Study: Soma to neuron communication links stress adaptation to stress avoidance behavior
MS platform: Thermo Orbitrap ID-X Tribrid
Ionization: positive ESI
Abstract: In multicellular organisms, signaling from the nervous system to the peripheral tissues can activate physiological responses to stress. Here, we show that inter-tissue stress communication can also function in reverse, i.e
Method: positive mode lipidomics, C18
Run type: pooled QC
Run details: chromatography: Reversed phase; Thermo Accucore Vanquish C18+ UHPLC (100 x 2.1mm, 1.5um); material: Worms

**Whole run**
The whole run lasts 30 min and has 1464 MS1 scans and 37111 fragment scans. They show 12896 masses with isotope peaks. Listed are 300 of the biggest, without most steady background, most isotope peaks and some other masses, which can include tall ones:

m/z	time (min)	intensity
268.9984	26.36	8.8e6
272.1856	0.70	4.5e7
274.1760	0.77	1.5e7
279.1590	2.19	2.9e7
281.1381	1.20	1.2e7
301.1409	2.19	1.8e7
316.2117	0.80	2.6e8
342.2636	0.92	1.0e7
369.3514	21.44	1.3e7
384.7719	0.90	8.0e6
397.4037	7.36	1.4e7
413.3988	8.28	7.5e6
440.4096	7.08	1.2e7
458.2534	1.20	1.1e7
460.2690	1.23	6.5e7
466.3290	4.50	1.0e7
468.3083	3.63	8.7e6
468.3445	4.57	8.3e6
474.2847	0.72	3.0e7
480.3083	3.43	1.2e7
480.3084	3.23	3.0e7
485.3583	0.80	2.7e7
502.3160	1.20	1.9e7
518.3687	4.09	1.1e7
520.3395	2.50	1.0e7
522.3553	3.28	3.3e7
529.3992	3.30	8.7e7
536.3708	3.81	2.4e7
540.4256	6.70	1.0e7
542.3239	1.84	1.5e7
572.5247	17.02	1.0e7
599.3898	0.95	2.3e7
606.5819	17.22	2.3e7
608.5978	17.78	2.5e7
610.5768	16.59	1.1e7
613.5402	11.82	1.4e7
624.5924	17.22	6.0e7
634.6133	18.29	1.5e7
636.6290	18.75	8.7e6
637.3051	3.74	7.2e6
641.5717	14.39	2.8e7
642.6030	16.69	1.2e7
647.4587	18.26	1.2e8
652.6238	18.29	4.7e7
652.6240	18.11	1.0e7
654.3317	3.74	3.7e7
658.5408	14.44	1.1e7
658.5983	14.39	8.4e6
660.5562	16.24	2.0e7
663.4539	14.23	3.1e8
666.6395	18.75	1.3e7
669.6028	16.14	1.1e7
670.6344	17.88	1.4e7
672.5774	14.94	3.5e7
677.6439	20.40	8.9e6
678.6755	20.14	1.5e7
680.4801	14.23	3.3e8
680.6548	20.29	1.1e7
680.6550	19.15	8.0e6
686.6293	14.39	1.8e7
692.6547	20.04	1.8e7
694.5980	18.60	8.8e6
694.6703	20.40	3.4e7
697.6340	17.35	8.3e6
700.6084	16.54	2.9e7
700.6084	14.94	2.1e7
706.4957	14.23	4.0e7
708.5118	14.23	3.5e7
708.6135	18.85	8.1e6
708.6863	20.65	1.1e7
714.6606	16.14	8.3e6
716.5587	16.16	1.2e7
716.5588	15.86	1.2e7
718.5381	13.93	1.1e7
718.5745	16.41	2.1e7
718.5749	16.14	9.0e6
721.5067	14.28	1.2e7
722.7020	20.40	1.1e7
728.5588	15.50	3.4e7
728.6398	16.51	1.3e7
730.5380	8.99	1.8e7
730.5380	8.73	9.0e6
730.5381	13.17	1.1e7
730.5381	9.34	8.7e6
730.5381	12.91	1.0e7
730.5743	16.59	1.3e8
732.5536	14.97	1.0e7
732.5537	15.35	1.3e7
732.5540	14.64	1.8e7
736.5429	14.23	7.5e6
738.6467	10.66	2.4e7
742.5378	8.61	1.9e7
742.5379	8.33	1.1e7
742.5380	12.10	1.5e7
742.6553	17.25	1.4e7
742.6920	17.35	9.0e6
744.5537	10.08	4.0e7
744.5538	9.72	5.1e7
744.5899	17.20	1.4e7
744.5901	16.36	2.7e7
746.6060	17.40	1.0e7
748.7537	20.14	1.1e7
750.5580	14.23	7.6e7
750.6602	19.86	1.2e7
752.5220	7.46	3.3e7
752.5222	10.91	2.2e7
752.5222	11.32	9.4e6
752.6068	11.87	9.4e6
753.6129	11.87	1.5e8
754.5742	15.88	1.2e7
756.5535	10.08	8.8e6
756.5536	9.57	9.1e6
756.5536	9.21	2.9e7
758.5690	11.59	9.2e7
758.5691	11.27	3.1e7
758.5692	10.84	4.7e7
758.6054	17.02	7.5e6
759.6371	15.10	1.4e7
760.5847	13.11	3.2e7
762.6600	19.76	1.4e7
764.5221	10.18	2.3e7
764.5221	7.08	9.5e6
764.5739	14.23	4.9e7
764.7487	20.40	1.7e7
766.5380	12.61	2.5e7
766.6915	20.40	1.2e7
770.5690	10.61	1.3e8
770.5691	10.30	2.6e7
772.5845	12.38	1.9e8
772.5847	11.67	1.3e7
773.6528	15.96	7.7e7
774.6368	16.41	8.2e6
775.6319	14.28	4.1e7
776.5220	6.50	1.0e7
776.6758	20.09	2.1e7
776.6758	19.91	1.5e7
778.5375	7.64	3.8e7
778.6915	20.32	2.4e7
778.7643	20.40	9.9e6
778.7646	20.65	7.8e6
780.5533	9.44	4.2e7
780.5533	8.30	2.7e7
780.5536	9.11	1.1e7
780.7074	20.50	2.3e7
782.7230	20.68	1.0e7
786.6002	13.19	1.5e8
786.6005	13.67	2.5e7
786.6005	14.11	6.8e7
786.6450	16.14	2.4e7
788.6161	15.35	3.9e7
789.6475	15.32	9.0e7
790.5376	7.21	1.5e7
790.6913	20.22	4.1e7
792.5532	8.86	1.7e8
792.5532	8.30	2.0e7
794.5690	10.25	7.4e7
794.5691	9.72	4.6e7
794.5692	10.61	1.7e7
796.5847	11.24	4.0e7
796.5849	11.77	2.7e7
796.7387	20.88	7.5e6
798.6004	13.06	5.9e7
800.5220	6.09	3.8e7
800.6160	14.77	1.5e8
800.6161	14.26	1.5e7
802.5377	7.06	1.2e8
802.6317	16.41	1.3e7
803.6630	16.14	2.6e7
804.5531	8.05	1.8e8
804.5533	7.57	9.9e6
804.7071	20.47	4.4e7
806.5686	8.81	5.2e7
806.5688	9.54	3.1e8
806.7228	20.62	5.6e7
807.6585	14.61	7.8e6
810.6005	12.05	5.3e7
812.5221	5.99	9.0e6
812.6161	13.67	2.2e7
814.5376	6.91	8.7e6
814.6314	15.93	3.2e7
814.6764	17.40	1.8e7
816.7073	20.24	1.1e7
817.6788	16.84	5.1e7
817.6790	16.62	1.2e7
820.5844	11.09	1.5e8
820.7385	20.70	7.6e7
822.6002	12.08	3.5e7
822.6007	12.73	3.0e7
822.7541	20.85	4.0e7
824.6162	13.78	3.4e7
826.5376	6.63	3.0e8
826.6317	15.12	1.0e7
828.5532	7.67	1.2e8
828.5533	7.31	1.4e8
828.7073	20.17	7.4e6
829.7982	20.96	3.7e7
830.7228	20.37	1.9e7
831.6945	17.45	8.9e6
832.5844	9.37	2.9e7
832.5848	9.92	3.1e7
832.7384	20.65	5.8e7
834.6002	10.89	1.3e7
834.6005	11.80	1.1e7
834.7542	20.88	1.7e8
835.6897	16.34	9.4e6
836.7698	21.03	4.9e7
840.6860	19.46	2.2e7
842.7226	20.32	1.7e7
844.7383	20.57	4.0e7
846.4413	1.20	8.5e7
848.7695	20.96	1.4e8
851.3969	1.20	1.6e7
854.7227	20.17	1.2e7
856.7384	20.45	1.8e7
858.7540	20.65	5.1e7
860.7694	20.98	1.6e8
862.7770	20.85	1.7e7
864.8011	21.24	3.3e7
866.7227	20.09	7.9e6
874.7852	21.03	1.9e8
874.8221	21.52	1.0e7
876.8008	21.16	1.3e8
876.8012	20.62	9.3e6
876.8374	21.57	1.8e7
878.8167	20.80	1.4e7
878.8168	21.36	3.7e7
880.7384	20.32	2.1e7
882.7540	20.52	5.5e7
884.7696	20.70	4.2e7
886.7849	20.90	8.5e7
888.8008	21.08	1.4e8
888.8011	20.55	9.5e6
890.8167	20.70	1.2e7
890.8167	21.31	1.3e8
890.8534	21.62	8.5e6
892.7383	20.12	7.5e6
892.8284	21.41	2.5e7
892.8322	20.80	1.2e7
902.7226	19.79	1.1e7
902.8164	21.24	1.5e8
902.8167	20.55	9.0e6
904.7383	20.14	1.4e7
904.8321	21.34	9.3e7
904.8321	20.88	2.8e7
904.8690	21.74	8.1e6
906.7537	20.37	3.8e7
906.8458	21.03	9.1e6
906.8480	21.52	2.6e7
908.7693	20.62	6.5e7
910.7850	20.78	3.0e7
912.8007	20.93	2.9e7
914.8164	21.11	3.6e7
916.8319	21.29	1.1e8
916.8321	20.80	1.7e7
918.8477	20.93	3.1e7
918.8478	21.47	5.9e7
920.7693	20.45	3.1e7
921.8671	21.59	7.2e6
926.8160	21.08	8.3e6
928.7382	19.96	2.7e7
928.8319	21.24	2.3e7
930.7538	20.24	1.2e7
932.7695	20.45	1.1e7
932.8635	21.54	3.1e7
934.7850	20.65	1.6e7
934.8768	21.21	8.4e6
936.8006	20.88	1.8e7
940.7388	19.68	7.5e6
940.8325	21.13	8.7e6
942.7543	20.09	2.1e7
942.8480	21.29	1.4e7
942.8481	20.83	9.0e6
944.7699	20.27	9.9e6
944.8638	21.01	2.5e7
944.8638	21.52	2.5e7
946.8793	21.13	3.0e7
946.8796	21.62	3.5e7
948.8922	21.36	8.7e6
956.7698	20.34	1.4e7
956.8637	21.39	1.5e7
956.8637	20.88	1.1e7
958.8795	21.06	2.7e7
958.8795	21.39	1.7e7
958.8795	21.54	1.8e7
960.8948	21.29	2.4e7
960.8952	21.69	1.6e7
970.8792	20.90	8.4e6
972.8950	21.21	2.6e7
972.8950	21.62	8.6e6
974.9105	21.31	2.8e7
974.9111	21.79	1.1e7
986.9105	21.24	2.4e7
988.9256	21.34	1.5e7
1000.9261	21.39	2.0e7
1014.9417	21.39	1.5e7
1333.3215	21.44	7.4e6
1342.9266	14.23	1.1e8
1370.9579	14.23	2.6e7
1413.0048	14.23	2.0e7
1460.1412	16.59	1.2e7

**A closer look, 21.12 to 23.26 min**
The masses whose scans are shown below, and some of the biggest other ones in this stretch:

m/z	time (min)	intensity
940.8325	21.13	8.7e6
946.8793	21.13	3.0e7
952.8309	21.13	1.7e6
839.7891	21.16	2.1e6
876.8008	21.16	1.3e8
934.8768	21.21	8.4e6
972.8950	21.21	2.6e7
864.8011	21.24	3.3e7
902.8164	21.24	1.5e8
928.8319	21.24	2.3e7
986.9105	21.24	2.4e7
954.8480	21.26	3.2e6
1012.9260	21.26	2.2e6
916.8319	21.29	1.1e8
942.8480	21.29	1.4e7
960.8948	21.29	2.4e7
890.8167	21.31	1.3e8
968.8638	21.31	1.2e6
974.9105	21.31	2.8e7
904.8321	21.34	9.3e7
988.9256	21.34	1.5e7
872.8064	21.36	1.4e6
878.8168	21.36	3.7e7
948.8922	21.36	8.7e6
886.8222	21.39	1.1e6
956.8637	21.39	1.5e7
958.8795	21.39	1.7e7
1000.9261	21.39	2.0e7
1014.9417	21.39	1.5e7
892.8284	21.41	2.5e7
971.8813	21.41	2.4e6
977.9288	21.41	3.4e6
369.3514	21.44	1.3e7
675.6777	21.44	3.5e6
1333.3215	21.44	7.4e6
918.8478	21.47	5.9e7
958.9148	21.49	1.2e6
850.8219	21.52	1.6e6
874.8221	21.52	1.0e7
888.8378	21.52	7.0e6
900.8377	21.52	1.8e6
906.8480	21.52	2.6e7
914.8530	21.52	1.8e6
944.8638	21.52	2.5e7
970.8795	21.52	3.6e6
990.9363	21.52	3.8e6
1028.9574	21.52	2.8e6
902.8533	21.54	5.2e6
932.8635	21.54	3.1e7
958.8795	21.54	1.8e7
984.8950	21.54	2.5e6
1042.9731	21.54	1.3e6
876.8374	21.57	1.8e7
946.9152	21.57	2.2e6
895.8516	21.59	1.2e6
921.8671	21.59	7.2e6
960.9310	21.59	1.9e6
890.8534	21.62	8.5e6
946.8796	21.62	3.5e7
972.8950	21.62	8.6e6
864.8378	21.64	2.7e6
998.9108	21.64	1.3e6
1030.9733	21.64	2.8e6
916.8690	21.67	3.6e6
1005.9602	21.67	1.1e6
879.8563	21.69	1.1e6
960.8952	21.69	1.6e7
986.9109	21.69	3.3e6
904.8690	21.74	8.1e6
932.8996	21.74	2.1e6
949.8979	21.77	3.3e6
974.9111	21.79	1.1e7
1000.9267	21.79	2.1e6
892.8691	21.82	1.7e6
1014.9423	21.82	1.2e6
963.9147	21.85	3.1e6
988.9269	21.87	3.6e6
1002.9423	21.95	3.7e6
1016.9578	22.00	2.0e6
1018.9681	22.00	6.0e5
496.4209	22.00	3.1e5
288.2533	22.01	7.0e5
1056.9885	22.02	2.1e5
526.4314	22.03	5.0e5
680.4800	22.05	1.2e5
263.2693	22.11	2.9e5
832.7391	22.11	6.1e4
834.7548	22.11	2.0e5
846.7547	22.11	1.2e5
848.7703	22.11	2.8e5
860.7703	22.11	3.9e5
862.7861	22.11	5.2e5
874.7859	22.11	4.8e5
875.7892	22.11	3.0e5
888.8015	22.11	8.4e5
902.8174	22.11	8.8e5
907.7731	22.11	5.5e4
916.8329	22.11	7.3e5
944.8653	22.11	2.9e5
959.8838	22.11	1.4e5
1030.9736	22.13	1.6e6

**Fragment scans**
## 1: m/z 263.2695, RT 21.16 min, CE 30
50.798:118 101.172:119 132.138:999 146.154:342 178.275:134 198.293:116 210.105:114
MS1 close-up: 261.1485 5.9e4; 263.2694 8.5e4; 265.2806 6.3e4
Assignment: Tentative composition C14H35N2O2+. This scan alone may not settle the call. (p = 0.79)

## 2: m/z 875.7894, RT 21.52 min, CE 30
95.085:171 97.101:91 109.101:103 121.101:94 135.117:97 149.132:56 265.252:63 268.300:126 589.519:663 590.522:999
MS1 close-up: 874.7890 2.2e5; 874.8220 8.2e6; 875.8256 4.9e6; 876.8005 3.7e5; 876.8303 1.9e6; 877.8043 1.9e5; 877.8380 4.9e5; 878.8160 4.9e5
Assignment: The ion is C55H104NO6+. (p = 0.96) Likely class: Glycerolipids. What was isolated is the M+1 isotope of that ion. The spectrum may be mixed.

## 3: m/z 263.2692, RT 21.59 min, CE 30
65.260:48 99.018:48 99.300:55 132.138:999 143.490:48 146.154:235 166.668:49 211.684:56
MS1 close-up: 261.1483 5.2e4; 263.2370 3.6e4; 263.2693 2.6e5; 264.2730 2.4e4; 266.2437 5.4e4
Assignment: Tentative composition C14H35N2O2+. This scan alone may not settle the call. (p = 0.73)

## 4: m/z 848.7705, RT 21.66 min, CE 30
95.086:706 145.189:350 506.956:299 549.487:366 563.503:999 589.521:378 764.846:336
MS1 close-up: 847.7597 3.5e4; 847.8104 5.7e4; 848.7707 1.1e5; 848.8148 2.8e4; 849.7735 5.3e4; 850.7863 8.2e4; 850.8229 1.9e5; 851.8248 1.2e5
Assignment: Lipid: TG 50:2 (C53H98O6, [M+NH4]+).

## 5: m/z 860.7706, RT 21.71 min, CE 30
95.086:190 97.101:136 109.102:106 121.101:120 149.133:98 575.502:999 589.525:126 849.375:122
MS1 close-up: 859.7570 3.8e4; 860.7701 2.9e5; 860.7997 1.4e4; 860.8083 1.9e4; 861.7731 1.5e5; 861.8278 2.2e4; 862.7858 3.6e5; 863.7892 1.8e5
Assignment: Level 3: TG 51:3 | C54H98O6 | [M+NH4]+.

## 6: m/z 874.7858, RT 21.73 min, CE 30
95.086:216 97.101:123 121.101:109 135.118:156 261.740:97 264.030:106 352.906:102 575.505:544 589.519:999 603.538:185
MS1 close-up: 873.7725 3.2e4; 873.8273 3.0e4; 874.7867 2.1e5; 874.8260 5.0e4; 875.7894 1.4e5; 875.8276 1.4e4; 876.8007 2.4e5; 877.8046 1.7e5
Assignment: triacylglycerol; TG 52:3; C55H100O6; [M+NH4]+.

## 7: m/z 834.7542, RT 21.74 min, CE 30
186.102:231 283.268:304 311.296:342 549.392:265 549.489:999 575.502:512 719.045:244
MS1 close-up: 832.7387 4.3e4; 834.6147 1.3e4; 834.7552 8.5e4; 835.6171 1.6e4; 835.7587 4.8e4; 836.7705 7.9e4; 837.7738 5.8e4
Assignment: Level 3: TG 49:2 | C52H96O6 | [M+NH4]+.

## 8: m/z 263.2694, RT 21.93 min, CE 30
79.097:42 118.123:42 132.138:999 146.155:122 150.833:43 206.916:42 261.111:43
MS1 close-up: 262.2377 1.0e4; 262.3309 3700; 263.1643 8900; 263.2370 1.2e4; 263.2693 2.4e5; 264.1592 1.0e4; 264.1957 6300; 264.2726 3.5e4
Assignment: Tentative composition C14H35N2O2+. This scan alone may not settle the call. (p = 0.73)

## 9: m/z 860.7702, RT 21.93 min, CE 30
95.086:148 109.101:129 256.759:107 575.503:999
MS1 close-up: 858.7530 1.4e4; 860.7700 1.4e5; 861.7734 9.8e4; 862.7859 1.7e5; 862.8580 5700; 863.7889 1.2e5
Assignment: Ion C54H102NO6+, likely [M+NH4]+ of C54H98O6; structure open. (p = 0.93) Likely class: Glycerolipids.

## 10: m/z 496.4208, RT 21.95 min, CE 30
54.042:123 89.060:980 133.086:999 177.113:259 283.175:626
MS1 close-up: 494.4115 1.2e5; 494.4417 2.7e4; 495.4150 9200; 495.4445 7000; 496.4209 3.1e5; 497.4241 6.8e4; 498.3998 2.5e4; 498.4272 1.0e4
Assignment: Ion C26H58NO7+, likely [M+NH4]+ of C26H54O7; structure open. (p = 0.91) Likely class: Organooxygen compounds.

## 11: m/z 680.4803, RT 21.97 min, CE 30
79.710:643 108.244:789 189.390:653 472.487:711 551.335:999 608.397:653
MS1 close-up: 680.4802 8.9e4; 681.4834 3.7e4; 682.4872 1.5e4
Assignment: Tentative composition C42H67NO4P+. This scan alone may not settle the call. Much of the strong signal is not assigned to this ion.

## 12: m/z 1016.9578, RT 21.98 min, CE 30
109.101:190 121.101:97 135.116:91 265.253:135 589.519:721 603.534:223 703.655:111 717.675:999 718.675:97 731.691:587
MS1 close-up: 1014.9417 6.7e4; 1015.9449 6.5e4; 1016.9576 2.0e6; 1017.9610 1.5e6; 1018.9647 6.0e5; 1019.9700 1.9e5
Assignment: [M+NH4]+ of TG 62:2, C65H122O6 (rule-based lipid annotation).

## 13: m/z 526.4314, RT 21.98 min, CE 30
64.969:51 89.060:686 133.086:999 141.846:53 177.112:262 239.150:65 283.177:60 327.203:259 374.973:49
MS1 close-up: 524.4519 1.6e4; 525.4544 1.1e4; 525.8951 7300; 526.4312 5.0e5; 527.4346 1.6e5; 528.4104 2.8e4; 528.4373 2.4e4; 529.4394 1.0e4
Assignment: Ion C27H60NO8+, likely [M+NH4]+ of C27H56O8; structure open. (p = 0.98). Likely class: Organooxygen compounds.
Candidates for C27H56O8 [M+NH4]+, with the chance of each:
  0.19 CCCCCCCCCCCCCOCCOCCOCCOCCOCCOCCOCCO
  0.10 CCCCCCCCCCCC(C)OCCOCCOCCOCCOCCOCCOCCO (in silico)
  0.71 something else

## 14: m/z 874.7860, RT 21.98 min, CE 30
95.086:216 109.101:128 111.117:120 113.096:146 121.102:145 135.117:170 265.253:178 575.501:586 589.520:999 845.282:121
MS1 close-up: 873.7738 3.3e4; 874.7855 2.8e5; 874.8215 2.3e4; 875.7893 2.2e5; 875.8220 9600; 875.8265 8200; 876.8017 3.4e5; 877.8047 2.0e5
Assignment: Peaks explained: 575.501 C37H67O4+, 95.086 C7H11+. triacylglycerol; TG 52:3; C55H100O6; [M+NH4]+.

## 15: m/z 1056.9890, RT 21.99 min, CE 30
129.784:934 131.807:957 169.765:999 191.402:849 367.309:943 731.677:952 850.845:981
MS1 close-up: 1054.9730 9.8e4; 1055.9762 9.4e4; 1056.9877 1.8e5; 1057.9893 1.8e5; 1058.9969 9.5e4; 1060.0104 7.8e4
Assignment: Tentative composition C68H130NO6+. This scan alone may not settle the call. Much of the strong signal is not assigned to this ion.

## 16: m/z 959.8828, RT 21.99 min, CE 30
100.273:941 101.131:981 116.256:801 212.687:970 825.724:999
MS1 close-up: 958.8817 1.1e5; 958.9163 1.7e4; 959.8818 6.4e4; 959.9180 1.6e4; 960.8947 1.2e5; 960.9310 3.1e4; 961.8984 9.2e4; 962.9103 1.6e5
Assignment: Tentative composition C61H116NO6+. What was isolated is the M+1 isotope of that ion.

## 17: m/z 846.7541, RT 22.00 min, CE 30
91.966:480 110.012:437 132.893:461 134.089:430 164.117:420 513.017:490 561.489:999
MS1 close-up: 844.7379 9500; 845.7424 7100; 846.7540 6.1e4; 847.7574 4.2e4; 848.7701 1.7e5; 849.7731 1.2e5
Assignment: Tentative composition C53H100NO6+. Much of the strong signal is not assigned to this ion.

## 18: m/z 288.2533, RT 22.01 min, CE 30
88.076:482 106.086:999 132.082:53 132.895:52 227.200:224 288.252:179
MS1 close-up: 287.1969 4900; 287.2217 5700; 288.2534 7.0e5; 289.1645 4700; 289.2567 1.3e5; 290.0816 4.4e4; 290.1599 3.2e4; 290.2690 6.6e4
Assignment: Peaks explained: 227.200 C14H27O2+, 106.086 C4H12NO2+, 88.076 C4H10NO+. [M+H]+ of C16H33NO3: Lauryl diethanolamide, CCCCCCCCCCCC(=O)N(CCO)CCO, or an isomer much like it. (p = 0.99). Likely class: Fatty Acyls.
Candidates for C16H33NO3 [M+H]+, with the chance of each:
  0.16 Lauryl diethanolamide, CCCCCCCCCCCC(=O)N(CCO)CCO
  0.84 something else

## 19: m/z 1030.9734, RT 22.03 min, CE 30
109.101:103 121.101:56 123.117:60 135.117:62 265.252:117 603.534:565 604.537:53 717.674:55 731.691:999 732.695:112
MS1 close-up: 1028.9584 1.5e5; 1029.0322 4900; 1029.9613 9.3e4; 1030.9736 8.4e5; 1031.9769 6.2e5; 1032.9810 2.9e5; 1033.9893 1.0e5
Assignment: Peaks explained: 731.691 C48H91O4+, 603.534 C39H71O4+, 265.252 C18H33O+, 109.101 C8H13+. Tentative composition C66H128NO6+.

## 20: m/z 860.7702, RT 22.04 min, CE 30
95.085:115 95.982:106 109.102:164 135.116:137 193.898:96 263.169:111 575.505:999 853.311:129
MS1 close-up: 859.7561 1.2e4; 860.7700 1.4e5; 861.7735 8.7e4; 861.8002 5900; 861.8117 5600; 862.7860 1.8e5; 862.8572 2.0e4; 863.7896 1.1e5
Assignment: triacylglycerol; TG 51:3; C54H98O6; [M+NH4]+.

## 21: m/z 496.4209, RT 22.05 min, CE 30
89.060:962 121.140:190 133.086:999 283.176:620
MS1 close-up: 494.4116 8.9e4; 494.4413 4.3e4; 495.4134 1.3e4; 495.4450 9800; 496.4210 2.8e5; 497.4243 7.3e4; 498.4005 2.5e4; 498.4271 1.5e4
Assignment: Ion C26H58NO7+, likely [M+NH4]+ of C26H54O7; structure open. (p = 0.90) Likely class: Organooxygen compounds.

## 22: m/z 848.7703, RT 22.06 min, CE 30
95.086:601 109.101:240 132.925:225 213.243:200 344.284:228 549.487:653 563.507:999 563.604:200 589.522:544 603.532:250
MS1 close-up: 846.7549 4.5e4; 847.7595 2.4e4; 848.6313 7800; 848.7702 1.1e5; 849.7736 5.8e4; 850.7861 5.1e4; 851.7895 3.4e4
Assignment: [M+NH4]+ of TG 50:2, C53H98O6 (rule-based lipid annotation).

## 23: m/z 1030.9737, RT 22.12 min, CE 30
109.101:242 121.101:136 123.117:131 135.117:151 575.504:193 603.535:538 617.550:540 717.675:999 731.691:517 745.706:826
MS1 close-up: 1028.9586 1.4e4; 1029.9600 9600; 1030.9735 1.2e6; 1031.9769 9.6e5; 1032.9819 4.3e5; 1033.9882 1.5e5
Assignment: Fragment formulas: 745.706 C49H93O4+, 717.675 C47H89O4+, 617.550 C40H73O4+. Ion C66H128NO6+, likely [M+NH4]+ of C66H124O6; structure open. (p = 0.98) Likely class: Glycerolipids.

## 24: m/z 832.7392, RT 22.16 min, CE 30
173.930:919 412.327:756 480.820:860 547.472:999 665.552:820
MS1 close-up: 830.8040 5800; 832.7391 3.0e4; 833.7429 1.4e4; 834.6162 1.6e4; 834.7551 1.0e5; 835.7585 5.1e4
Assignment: Tentative composition C52H98NO6+.

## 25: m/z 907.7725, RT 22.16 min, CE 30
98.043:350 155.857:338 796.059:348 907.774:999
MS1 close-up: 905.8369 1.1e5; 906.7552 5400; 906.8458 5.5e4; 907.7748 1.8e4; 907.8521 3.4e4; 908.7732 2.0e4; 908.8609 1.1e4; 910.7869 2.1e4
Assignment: The ion is C57H104NaO6+. This ion alone may not settle the call. Much of the strong signal is not assigned to this ion. The spectrum may be mixed.

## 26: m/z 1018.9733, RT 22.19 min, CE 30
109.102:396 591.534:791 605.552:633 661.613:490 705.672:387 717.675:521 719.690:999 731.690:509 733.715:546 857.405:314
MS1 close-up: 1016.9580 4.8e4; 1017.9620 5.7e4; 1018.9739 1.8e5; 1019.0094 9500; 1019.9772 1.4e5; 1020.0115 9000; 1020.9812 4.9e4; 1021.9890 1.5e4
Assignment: Lipid: TG 62:1 (C65H124O6, [M+NH4]+).

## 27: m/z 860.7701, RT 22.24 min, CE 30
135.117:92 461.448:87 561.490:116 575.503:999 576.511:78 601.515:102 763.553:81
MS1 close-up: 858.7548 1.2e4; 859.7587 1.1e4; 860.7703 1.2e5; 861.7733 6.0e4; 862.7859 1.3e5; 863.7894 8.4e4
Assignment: Assigned product ions: 575.503 C37H67O4+, 135.117 C10H15+. Level 3: TG 51:3 | C54H98O6 | [M+NH4]+.

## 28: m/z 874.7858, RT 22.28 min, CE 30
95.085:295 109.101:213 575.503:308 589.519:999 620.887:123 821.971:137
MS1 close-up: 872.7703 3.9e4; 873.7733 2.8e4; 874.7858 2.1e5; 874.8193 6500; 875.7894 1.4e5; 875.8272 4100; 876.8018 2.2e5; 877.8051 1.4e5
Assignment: triacylglycerol; TG 52:3; C55H100O6; [M+NH4]+.

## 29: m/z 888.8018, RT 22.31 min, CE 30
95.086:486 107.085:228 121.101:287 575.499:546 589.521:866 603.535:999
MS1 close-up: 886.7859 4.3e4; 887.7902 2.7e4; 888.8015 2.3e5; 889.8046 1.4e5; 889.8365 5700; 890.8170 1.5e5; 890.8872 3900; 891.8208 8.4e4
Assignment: triacylglycerol; TG 53:3; C56H102O6; [M+NH4]+.

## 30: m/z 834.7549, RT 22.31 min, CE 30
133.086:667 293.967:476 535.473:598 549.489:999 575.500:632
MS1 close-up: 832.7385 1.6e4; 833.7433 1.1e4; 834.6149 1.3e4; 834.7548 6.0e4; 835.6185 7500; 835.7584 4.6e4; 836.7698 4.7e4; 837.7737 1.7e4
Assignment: Lipid: TG 49:2 (C52H96O6, [M+NH4]+).

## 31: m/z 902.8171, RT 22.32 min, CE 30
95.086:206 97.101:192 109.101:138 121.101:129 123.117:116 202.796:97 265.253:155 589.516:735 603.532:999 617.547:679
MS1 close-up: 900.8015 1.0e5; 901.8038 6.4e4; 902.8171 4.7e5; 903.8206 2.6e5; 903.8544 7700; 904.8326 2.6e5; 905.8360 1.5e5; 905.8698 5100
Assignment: triacylglycerol; TG 54:3; C57H104O6; [M+NH4]+.

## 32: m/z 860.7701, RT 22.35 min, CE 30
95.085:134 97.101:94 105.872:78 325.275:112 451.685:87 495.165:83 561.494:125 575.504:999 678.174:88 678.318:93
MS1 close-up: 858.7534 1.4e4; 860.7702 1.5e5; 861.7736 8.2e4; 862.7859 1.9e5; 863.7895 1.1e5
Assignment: triacylglycerol; TG 51:3; C54H98O6; [M+NH4]+. Only the total of carbons and double bonds is known.

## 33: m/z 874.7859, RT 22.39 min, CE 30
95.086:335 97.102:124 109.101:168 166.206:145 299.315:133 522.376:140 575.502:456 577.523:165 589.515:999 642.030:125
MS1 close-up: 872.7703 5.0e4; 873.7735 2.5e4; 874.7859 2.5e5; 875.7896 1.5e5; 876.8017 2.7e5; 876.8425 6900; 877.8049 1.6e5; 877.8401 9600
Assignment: triacylglycerol; TG 52:3; C55H100O6; [M+NH4]+.

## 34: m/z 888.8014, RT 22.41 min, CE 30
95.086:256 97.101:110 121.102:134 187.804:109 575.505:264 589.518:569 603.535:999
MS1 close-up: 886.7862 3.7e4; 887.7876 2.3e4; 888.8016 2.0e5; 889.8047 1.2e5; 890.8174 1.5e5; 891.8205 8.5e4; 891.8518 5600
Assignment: Level 3: TG 53:3 | C56H102O6 | [M+NH4]+.

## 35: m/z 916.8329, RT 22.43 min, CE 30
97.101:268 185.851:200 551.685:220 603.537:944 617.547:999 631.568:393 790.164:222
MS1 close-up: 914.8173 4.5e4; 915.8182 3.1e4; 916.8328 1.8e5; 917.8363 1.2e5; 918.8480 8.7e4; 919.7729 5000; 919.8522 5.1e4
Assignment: Fragments: 617.547 C40H73O4+, 97.101 C7H13+. Level 3: TG 55:3 | C58H106O6 | [M+NH4]+.

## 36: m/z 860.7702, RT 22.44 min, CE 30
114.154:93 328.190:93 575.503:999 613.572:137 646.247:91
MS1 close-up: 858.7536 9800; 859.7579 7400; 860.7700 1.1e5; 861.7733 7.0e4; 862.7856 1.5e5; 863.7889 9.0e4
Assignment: Peaks explained: 575.503 C37H67O4+, 328.190 C20H26NO3+. triacylglycerol; TG 51:3; C54H98O6; [M+NH4]+. Only the total of carbons and double bonds is known.

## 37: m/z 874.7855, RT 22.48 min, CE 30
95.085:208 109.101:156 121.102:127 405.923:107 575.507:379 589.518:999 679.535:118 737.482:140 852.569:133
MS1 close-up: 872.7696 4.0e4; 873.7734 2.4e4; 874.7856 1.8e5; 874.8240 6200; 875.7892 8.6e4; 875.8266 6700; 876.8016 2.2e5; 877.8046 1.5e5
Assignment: Ion C55H104NO6+, likely [M+NH4]+ of C55H100O6; structure open. (p = 0.85) Likely class: Glycerolipids. This scan alone may not settle the call.

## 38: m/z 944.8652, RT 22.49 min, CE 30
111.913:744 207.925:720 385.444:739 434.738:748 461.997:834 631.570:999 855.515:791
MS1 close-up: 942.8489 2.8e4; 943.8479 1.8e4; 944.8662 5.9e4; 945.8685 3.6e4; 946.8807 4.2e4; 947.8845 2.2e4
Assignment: The ion is C60H114NO6+. This scan alone may not settle the call. Much of the strong signal is not assigned to this ion.

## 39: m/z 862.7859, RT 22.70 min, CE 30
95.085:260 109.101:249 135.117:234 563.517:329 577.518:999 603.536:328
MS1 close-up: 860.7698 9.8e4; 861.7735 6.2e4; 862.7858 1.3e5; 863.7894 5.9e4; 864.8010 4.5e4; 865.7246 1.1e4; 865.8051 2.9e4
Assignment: Peaks explained: 577.518 C37H69O4+, 135.117 C10H15+, 109.101 C8H13+, 95.085 C7H11+. Ion C54H104NO6+, likely [M+NH4]+ of C54H100O6; structure open. (p = 0.97) Likely class: Glycerolipids.

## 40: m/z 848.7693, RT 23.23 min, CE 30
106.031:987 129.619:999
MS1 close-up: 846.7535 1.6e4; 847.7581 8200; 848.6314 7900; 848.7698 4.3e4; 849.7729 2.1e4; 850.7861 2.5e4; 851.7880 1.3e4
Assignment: The ion is C53H102NO6+. This scan alone may not settle the call. Much of the strong signal is not assigned to this ion.

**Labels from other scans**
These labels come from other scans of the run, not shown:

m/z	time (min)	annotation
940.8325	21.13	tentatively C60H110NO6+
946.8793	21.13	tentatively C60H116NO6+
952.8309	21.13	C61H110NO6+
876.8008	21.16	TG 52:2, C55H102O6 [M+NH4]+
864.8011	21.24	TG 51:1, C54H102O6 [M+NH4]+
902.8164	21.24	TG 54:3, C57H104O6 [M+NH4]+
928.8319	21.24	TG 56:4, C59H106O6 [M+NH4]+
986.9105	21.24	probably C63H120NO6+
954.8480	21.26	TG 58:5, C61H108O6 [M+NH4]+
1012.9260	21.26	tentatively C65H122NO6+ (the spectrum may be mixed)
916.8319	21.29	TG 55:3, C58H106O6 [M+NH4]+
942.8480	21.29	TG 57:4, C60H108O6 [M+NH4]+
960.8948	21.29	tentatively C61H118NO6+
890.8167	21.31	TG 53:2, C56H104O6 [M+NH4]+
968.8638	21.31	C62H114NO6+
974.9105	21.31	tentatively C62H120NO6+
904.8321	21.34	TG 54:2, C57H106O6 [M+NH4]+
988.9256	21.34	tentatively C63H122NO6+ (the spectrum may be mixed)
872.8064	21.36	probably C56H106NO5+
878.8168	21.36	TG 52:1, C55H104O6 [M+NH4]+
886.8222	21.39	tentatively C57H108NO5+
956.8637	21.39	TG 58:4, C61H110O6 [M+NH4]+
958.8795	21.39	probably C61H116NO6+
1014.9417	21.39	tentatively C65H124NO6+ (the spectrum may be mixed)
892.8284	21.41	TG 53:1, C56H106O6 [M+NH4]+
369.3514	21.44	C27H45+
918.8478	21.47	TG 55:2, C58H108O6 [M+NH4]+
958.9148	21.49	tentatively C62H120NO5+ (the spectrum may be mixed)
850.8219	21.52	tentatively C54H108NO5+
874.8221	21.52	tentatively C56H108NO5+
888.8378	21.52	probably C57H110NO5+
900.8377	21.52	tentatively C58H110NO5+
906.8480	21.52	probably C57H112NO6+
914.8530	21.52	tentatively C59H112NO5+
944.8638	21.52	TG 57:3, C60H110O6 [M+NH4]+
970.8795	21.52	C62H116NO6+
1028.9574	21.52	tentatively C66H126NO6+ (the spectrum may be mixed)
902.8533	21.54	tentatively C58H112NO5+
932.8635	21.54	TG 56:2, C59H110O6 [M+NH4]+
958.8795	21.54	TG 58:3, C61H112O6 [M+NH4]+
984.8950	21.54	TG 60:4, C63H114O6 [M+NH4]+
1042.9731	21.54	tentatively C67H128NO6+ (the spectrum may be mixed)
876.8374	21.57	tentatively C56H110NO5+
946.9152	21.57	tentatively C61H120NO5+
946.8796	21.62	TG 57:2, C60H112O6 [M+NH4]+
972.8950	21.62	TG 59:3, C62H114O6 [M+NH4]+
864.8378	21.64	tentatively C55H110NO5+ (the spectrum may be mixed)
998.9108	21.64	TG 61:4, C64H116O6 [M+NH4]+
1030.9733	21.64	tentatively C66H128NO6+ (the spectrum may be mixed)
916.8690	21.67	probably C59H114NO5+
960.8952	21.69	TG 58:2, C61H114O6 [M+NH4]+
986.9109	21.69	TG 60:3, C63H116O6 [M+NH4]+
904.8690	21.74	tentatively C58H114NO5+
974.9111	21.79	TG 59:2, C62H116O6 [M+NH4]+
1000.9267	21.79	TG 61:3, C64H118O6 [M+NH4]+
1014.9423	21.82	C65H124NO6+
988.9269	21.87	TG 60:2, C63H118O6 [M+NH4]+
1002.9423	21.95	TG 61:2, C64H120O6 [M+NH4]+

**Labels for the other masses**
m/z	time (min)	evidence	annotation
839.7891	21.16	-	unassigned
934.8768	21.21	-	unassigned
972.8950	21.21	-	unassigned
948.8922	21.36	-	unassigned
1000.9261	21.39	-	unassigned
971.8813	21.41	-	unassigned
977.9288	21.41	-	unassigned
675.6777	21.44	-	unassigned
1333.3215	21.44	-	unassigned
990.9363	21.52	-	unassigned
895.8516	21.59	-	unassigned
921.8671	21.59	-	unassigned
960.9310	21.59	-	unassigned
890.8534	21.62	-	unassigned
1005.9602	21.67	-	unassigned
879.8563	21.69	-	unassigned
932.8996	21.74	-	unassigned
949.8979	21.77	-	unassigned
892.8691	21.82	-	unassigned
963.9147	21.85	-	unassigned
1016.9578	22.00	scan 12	TG 62:2, C65H122O6 [M+NH4]+
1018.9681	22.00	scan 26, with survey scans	probably an isotope peak of 1016.9578, and not the ion that its scan alone suggests
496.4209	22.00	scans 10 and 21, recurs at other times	probably C26H54O7 [M+NH4]+ (perhaps background, or a peak's tail)
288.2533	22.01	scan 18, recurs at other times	Lauryl diethanolamide or an isomer, C16H33NO3 [M+H]+, usually a lab contaminant (perhaps background, or a peak's tail)
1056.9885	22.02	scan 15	tentatively C68H130NO6+ (the spectrum may be mixed)
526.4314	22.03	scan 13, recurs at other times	probably C27H56O8 [M+NH4]+ (perhaps background, or a peak's tail)
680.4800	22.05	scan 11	tentatively C42H67NO4P+ (the spectrum may be mixed)
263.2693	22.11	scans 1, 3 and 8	tentatively C14H35N2O2+
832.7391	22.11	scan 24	tentatively C52H98NO6+
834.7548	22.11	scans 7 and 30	TG 49:2, C52H96O6 [M+NH4]+
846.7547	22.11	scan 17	tentatively C53H100NO6+ (the spectrum may be mixed)
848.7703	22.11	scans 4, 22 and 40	TG 50:2, C53H98O6 [M+NH4]+
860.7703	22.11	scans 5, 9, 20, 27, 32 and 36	TG 51:3, C54H98O6 [M+NH4]+
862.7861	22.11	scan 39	probably C54H100O6 [M+NH4]+
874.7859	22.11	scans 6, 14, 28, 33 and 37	TG 52:3, C55H100O6 [M+NH4]+
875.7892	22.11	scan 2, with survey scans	probably an isotope peak of 874.7859
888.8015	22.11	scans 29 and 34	TG 53:3, C56H102O6 [M+NH4]+
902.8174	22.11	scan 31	TG 54:3, C57H104O6 [M+NH4]+
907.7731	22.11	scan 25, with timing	probably [M+Na]+ of the molecule that gives 902.8174 (TG 54:3)
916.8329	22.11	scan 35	TG 55:3, C58H106O6 [M+NH4]+
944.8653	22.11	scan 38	probably C60H114NO6+ (the spectrum may be mixed)
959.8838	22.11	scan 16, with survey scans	probably an isotope peak of 958.8814
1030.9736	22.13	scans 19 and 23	probably C66H124O6 [M+NH4]+

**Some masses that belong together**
- At 22.11 min, 2 masses probably come from one molecule, TG 54:3 (C57H104O6): 902.8174 [M+NH4]+ and 907.7731 [M+Na]+.